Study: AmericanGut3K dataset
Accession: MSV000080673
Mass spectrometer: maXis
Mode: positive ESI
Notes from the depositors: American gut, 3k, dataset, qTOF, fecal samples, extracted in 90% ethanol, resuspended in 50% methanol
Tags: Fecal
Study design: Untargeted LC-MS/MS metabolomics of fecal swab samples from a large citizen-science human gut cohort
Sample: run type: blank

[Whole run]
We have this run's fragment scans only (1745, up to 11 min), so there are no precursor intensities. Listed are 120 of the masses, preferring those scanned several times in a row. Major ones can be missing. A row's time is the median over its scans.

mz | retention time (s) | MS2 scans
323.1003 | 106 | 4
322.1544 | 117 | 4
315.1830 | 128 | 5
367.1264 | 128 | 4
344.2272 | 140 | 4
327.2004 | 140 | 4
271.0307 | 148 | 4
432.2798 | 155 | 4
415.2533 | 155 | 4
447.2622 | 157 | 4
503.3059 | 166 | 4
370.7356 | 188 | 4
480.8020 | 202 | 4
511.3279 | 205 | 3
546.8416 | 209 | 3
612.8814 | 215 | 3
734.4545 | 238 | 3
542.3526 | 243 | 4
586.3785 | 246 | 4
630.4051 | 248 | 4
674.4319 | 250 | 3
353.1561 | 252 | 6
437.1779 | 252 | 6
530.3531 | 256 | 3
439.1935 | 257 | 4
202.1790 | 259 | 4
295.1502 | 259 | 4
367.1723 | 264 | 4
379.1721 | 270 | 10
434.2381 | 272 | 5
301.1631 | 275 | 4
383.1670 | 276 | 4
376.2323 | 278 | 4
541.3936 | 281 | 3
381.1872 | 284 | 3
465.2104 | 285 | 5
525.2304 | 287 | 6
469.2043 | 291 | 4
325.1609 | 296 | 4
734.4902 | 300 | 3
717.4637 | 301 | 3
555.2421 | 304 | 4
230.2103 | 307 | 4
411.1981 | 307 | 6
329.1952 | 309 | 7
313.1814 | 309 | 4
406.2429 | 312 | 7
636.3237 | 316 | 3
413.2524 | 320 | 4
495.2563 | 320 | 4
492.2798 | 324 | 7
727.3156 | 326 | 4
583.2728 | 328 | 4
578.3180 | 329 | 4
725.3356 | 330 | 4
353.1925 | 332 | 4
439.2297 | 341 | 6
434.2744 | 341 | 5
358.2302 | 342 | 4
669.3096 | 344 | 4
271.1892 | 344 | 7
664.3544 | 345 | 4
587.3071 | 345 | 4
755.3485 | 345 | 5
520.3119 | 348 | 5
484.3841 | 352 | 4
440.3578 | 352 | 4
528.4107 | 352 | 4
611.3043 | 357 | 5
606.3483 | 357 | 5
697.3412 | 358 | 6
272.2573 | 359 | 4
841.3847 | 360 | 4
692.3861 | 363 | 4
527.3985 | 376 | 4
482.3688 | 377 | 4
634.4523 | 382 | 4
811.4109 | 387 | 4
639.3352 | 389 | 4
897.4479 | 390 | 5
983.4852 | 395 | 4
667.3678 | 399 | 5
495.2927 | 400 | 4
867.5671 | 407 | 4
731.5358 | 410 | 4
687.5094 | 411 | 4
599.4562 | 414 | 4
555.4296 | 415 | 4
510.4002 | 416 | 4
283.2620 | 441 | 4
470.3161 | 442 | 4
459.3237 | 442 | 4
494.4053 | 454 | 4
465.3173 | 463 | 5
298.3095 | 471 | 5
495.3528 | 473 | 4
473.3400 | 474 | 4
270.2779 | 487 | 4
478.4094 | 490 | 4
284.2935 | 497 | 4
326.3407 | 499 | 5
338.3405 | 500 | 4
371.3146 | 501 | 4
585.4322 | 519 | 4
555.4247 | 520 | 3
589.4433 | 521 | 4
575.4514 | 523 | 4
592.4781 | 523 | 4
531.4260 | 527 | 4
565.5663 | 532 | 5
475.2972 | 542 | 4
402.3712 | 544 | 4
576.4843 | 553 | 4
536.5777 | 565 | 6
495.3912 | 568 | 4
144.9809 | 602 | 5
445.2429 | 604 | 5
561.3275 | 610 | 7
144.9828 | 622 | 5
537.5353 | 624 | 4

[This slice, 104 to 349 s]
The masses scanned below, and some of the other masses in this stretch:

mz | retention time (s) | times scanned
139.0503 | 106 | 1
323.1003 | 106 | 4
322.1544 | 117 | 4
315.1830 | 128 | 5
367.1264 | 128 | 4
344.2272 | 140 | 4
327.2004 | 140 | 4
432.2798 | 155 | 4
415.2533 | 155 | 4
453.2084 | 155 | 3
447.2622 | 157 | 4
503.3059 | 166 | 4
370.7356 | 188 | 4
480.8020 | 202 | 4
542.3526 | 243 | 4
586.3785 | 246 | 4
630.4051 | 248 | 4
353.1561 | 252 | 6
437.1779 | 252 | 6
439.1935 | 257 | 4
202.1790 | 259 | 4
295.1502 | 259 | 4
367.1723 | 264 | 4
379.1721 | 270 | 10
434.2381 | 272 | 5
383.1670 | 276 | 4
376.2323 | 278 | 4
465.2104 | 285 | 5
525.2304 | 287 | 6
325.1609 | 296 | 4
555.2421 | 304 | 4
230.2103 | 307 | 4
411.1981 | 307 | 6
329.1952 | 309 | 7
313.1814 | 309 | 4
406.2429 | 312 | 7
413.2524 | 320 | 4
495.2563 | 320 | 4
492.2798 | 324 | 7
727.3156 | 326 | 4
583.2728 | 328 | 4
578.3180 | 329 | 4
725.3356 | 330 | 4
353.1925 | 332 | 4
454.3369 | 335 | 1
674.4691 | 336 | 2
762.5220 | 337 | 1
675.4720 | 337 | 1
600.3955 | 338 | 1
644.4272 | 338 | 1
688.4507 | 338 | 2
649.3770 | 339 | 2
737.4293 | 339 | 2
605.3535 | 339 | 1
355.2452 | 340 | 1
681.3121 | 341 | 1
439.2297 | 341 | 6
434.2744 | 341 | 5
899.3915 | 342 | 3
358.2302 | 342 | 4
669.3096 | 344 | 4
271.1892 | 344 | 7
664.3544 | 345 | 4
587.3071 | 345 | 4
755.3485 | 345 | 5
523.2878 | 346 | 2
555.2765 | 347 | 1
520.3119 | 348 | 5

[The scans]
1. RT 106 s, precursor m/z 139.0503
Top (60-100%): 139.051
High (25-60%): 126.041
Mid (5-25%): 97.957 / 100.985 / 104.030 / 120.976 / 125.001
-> C6H7N2O2+; most likely C6H6N2O2 as [M+H]+. No structure assigned. Confidence 0.95.
Possible structures for C6H6N2O2 [M+H]+ (probability): 13% 3-Nitroaniline, Nc1cccc([N+](=O)[O-])c1; 4% 6-diazo-5-hydroxycyclohex-2-en-1-one, [N-]=[N+]=C1C(=O)C=CCC1O; 83% something else
Peaks: 126.041 = C5H6N2O2+•; 139.051 = C6H7N2O2+ (precursor)

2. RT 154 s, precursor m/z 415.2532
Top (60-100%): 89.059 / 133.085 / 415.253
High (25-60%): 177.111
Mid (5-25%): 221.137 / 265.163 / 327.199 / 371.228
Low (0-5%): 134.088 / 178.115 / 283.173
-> C18H38O10, seen as [M+H]+. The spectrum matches Nonaethylene glycol, O(CCO)CCOCCOCCOCCOCCOCCOCCOCCO (MSI level 2). A positional isomer or stereoisomer could give the same spectrum. Belongs to Organic oxygen compounds > Organooxygen compounds.
Peaks: 89.059 = C4H9O2+ (piece *CCOCCO); 221.137 = C10H21O5+ (piece *CCOCCOCCOCCOCCO); 265.163 = C12H25O6+ (piece *CCOCCOCCOCCOCCOCCO); 283.173 = C12H27O7+ (piece *OCCOCCOCCOCCOCCOCCO); 327.199 = C14H31O8+ (piece *OCCOCCOCCOCCOCCOCCOCCO); 371.228 = C16H35O9+ loss of C2H4O; 415.253 = C18H39O10+ (precursor)

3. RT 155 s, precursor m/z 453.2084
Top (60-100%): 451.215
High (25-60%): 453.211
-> Elutes with scan 2, and the two masses fit one molecule, C18H38O10, as [M+H]+ there and [M+K]+ here. The ion is then C18H38KO10+.

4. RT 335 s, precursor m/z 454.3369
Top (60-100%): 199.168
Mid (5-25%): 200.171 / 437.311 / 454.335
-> [M+NH4]+ of C22H44O8, probably CCCCCCCCCC(=O)OCCOCCOCCOCCOCCOCCO. Confidence 0.77. Likely class: Fatty Acyls.
Possible structures for C22H44O8 [M+NH4]+ (probability): 77% CCCCCCCCCC(=O)OCCOCCOCCOCCOCCOCCO; 23% something else
Peaks: 199.168 = C12H23O2+ (piece *CCOC(=O)CCCCCCCCC); 437.311 = C22H45O8+ loss of NH3; 454.335 = C22H48NO8+ (precursor)

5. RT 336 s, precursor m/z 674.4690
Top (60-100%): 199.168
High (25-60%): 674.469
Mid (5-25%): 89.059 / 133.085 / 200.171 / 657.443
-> [M+NH4]+ of C32H64O13, probably CCCCCCCCCC(=O)OCCOCCOCCOCCOCCOCCOCCOCCOCCOCCOCCO. Confidence 0.76. Likely class: Fatty Acyls.
Possible structures for C32H64O13 [M+NH4]+ (probability): 76% CCCCCCCCCC(=O)OCCOCCOCCOCCOCCOCCOCCOCCOCCOCCOCCO; 24% something else
Peaks: 89.059 = C4H9O2+ (piece *CCOCCO); 199.168 = C12H23O2+ (piece *CCOC(=O)CCCCCCCCC); 657.443 = C32H65O13+ loss of NH3; 674.469 = C32H68NO13+ (precursor)

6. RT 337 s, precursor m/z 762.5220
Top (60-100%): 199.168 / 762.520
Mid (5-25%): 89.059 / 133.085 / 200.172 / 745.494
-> [M+NH4]+ of C36H72O15, probably CCCCCCCCCC(=O)OCCOCCOCCOCCOCCOCCOCCOCCOCCOCCOCCOCCOCCO. Confidence 0.73. Likely class: Fatty Acyls.
Possible structures for C36H72O15 [M+NH4]+ (probability): 73% CCCCCCCCCC(=O)OCCOCCOCCOCCOCCOCCOCCOCCOCCOCCOCCOCCOCCO; 27% something else
Peaks: 89.059 = C4H9O2+ (piece *CCOCCO); 199.168 = C12H23O2+ (piece *CCOC(=O)CCCCCCCCC); 745.494 = C36H73O15+ loss of NH3; 762.520 = C36H76NO15+ (precursor)

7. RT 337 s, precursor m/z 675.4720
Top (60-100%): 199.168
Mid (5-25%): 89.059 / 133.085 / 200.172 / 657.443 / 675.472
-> [M+NH4]+ of C32H64O13; best candidate, uncertain: CCCCCCCCCC(=O)OCCOCCOCCOCCOCCOCCOCCOCCOCCOCCOCCO. Confidence 0.69. Likely class: Fatty Acyls. The selected precursor is its M+1 isotope peak.

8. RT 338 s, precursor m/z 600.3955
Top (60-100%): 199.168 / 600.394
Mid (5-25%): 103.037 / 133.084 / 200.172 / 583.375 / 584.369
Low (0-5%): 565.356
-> [M+NH4]+ of C28H54O12, probably CCCCCCCCCC(=O)OCCOCCOCCOCCOCCOCCOCCOCCOCC(=O)O. Confidence 0.76. Likely class: Carboxylic acids and derivatives.
Possible structures for C28H54O12 [M+NH4]+ (probability): 76% CCCCCCCCCC(=O)OCCOCCOCCOCCOCCOCCOCCOCCOCC(=O)O; 24% something else
Peaks: 199.168 = C12H23O2+ (piece *CCOC(=O)CCCCCCCCC); 565.356 = C28H53O11+ loss of H2O + NH3; 600.394 = C28H58NO12+ (precursor)

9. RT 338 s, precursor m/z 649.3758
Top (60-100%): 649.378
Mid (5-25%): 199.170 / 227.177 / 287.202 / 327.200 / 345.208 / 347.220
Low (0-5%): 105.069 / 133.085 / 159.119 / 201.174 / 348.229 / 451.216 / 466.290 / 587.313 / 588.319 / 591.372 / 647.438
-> Tentative composition C30H58NaO13+. This scan alone may not settle the call. Confidence 0.77.
Peaks: 199.170 = C12H23O2+; 287.202 = C19H27O2+; 327.200 = C14H31O8+; 345.208 = C21H29O4+; 348.229 = C21H32O4+•; 649.378 = C30H58NaO13+ (precursor)

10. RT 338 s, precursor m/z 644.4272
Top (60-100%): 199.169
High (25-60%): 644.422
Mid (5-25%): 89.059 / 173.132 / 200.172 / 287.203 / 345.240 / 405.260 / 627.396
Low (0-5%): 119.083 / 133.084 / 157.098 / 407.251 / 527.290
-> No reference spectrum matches. Formula: undetermined. Fragments with one fitting formula: 173.132 C13H17+, 89.059 C4H9O2+.

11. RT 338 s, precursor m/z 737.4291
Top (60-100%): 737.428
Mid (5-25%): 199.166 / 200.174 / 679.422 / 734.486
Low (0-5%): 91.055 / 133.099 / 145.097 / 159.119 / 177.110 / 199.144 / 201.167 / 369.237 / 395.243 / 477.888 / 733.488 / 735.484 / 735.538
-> Tentative composition C34H66NaO15+. Another ion of the same compound would help confirm this.

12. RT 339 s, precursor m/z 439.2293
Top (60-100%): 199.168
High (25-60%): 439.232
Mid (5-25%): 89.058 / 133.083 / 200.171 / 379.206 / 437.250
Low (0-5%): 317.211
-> Tentative composition C21H36NaO8+. This scan alone may not settle the call. Confidence 0.82.
Peaks: 199.168 = C12H23O2+; 317.211 = C20H29O3+; 439.232 = C21H36NaO8+ (precursor)

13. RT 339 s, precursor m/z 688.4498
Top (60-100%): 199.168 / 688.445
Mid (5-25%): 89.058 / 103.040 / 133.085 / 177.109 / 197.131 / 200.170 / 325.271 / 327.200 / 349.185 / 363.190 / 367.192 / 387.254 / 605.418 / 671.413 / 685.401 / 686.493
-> Tentative composition C32H66NO14+. This scan alone may not settle the call. Confidence 0.81.
Peaks: 103.040 = C4H7O3+; 197.131 = C15H17+; 199.168 = C12H23O2+; 325.271 = C20H37O3+; 327.200 = C14H31O8+; 349.185 = C16H29O8+; 688.445 = C32H66NO14+ (precursor)

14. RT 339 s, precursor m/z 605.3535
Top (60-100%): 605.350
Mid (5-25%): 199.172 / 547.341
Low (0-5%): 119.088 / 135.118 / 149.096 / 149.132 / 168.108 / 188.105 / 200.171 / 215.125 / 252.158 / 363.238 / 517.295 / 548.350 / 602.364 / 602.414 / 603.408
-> Comes out with scan 8, and together they fit one molecule, C28H54O12, as [M+NH4]+ there and [M+Na]+ here. That would make the ion C28H54NaO12+.

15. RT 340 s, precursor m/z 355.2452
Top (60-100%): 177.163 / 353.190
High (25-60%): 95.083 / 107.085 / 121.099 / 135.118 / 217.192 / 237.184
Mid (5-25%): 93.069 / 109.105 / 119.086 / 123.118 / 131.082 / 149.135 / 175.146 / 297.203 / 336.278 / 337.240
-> Tentative composition C20H35O5+. This scan alone may not settle the call. Much of the strong signal is not assigned to this ion.

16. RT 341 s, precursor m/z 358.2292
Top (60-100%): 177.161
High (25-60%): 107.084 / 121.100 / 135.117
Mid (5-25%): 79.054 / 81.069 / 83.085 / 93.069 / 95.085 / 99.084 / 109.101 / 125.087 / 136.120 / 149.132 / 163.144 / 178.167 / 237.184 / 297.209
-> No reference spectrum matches. Formula: undetermined. Fragments with one fitting formula: 149.132 C11H17+, 135.117 C10H15+, 109.101 C8H13+, 95.085 C7H11+, 93.069 C7H9+, 83.085 C6H11+, 79.054 C6H7+.

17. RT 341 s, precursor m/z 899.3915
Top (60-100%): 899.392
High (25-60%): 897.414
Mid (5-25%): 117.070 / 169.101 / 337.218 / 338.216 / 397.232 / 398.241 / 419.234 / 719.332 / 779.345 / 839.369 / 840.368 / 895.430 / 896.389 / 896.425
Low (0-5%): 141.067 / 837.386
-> Tentative composition C41H64NaO20+. This scan alone may not settle the call.

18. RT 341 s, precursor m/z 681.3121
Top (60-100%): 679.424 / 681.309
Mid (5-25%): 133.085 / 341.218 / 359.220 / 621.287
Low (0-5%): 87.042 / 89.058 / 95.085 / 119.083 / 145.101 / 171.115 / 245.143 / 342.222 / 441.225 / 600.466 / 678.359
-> Tentative composition C32H50NaO14+. This scan alone may not settle the call.

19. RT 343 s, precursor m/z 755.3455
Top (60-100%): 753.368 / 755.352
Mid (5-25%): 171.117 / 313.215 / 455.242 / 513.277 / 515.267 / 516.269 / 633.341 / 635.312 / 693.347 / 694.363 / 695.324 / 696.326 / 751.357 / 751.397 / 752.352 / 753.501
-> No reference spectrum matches. Formula: undetermined. Losses from the precursor: C2H4O2 to 695.324. Fragments with one fitting formula: 171.117 C13H15+.

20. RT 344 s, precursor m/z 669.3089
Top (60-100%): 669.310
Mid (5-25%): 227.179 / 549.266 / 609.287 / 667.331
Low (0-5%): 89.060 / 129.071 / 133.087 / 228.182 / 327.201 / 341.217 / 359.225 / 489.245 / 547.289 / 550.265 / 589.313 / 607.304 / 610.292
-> Tentative composition C31H50NaO14+. Confidence 0.71.
Peaks: 89.060 = C4H9O2+; 227.179 = C17H23+; 327.201 = C14H31O8+; 341.217 = C15H33O8+; 489.245 = C25H38NaO8+ loss of C6H12O6; 607.304 = C30H48NaO11+ loss of CH2O3; 609.287 = C29H46NaO12+ loss of C2H4O2; 669.310 = C31H50NaO14+ (precursor)

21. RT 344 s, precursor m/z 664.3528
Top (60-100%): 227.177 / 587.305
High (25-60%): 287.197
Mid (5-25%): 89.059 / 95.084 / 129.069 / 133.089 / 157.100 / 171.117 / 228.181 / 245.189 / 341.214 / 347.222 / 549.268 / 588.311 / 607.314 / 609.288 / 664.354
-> Tentative composition C31H54NO14+. Another ion of the same compound would help confirm this.

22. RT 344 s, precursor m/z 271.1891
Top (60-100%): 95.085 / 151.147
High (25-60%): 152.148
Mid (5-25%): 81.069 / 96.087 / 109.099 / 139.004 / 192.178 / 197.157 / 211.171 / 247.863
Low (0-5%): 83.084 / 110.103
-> Ion formula C15H27O4+; adduct and structure open. This scan alone may not settle the call. Confidence 0.92.
Possible structures for C15H26O4 [M+H]+ (probability): 10% methyl 2-acetyloxy-1-hexylcyclopentane-1-carboxylate, CCCCCCC1(C(=O)OC)CCCC1OC(C)=O; 6% CC(=O)OCCC1C(C)(C)CCCC1(C)OC(C)=O; 4% COC(=O)CCC1(C)C(C(=O)OC)CCC(C)C1C; 80% something else
Peaks: 95.085 = C7H11+ loss of C8H16O4; 151.147 = C11H19+ loss of C4H8O4

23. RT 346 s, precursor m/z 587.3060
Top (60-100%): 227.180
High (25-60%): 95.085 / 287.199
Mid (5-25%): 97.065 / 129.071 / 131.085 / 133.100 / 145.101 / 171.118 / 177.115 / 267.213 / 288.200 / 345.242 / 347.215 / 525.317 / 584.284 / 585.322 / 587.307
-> Tentative composition C29H47O12+. Confidence 0.57.
Peaks: 95.085 = C7H11+; 97.065 = C6H9O+; 129.071 = C10H9+; 131.085 = C10H11+; 133.100 = C10H13+; 145.101 = C11H13+; 227.180 = C17H23+; 287.199 = C19H27O2+; 345.242 = C22H33O3+; 587.307 = C29H47O12+ (precursor)

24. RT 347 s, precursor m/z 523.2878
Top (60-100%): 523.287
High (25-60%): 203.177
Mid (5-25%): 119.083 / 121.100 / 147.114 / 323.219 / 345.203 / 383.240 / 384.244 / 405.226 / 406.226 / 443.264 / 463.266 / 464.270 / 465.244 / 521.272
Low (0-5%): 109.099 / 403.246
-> C26H44NaO9+; most likely C26H44O9 as [M+Na]+. No structure assigned. Confidence 0.82.
Peaks: 121.100 = C9H13+; 345.203 = C19H30NaO4+ loss of C7H14O5; 443.264 = C23H39O8+ loss of C3H5NaO; 463.266 = C24H40NaO7+ loss of C2H4O2; 465.244 = C23H38NaO8+ loss of C3H6O; 523.287 = C26H44NaO9+ (precursor)

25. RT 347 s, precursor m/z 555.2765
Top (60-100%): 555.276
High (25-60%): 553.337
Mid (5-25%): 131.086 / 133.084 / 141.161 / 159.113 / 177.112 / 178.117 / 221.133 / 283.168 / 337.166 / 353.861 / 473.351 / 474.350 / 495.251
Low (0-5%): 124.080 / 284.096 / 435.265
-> Tentative composition C26H44NaO11+. This scan alone may not settle the call.

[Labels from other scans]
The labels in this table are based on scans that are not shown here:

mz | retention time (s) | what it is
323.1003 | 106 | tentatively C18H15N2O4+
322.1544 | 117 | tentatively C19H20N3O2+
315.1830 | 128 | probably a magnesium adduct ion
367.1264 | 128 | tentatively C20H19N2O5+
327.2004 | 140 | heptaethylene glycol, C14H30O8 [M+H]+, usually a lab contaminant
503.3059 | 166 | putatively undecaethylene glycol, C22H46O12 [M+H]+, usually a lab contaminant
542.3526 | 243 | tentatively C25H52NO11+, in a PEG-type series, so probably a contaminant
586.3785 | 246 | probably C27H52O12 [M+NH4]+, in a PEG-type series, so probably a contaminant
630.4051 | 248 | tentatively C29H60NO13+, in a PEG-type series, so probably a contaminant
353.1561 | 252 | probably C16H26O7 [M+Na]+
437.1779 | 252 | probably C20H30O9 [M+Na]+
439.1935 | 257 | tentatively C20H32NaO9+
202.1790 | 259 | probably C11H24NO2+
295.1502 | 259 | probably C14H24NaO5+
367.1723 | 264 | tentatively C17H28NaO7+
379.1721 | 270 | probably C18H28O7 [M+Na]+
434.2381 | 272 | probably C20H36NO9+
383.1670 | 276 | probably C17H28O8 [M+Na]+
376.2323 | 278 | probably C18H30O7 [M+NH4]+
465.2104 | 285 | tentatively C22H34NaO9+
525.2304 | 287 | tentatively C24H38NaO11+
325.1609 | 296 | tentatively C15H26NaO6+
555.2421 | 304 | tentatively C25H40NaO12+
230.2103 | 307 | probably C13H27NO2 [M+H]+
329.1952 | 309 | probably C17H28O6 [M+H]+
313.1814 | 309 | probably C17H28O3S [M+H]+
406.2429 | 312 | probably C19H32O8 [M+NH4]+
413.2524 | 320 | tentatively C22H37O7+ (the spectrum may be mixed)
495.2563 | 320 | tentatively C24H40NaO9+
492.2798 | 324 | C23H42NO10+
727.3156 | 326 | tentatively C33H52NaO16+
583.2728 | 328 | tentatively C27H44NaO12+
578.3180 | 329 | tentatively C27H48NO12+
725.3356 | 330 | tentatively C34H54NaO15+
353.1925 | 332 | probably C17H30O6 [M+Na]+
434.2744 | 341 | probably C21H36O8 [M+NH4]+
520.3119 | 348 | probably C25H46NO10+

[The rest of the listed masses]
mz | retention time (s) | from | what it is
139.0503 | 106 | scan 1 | probably C6H6N2O2 [M+H]+
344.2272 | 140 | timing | probably [M+NH4]+ of the molecule that gives 327.2004 (heptaethylene glycol), usually a lab contaminant
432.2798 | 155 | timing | probably [M+NH4]+ of the molecule that gives 415.2533 (putatively Nonaethylene glycol), usually a lab contaminant
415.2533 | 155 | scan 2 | putatively Nonaethylene glycol, C18H38O10 [M+H]+, usually a lab contaminant
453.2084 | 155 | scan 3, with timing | probably [M+K]+ of the molecule that gives 415.2533 (putatively Nonaethylene glycol), usually a lab contaminant
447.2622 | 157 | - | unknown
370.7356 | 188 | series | likely an ethoxylated polymer, one of a series with steps of C2H4O
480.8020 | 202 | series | likely an ethoxylated polymer, one of a series with steps of C2H4O
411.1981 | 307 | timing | probably [M+Na]+ of the molecule that gives 406.2429 (C19H32O8)
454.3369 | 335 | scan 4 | likely CCCCCCCCCC(=O)OCCOCCOCCOCCOCCOCCO, C22H44O8 [M+NH4]+, usually a lab contaminant
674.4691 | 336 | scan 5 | likely CCCCCCCCCC(=O)OCCOCCOCCOCCOCCOCCOCCOCCOCCOCCOCCO, C32H64O13 [M+NH4]+, usually a lab contaminant
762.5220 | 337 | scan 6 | likely CCCCCCCCCC(=O)OCCOCCOCCOCCOCCOCCOCCOCCOCCOCCOCCOCCOCCO, C36H72O15 [M+NH4]+, usually a lab contaminant
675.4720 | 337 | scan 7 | perhaps an isotope peak of C32H68NO13+
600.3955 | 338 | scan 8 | likely CCCCCCCCCC(=O)OCCOCCOCCOCCOCCOCCOCCOCCOCC(=O)O, C28H54O12 [M+NH4]+, usually a lab contaminant
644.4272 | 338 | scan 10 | unknown
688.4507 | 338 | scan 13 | tentatively C32H66NO14+
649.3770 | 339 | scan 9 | tentatively C30H58NaO13+
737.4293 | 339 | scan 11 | tentatively C34H66NaO15+
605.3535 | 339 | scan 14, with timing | probably [M+Na]+ of the molecule that gives 600.3955 (C28H54O12), usually a lab contaminant
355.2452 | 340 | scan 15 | tentatively C20H35O5+ (the spectrum may be mixed)
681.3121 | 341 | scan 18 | tentatively C32H50NaO14+
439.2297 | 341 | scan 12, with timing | probably [M+Na]+ of the molecule that gives 434.2744 (C21H36O8)
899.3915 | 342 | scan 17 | tentatively C41H64NaO20+
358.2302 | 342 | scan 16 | unknown
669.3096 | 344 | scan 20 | tentatively C31H50NaO14+
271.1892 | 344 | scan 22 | probably C15H27O4+
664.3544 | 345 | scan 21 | tentatively C31H54NO14+
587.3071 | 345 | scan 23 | tentatively C29H47O12+
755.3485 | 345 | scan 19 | unknown
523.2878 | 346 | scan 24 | probably C26H44O9 [M+Na]+
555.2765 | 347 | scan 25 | tentatively C26H44NaO11+

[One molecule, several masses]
- At 140 s, 2 masses probably come from one molecule, heptaethylene glycol (C14H30O8), usually a lab contaminant: 327.2004 [M+H]+ and 344.2272 [M+NH4]+.
- At 155 s, 3 masses probably come from one molecule, putatively Nonaethylene glycol (C18H38O10), usually a lab contaminant: 415.2533 [M+H]+, 432.2798 [M+NH4]+ and 453.2084 [M+K]+.
- At 312 s, 2 masses probably come from one molecule, C19H32O8: 406.2429 [M+NH4]+ and 411.1981 [M+Na]+.
- At 338 s, 2 masses probably come from one molecule, likely CCCCCCCCCC(=O)OCCOCCOCCOCCOCCOCCOCCOCCOCC(=O)O (C28H54O12), usually a lab contaminant: 600.3955 [M+NH4]+ and 605.3535 [M+Na]+.
- At 341 s, 2 masses probably come from one molecule, C21H36O8: 434.2744 [M+NH4]+ and 439.2297 [M+Na]+.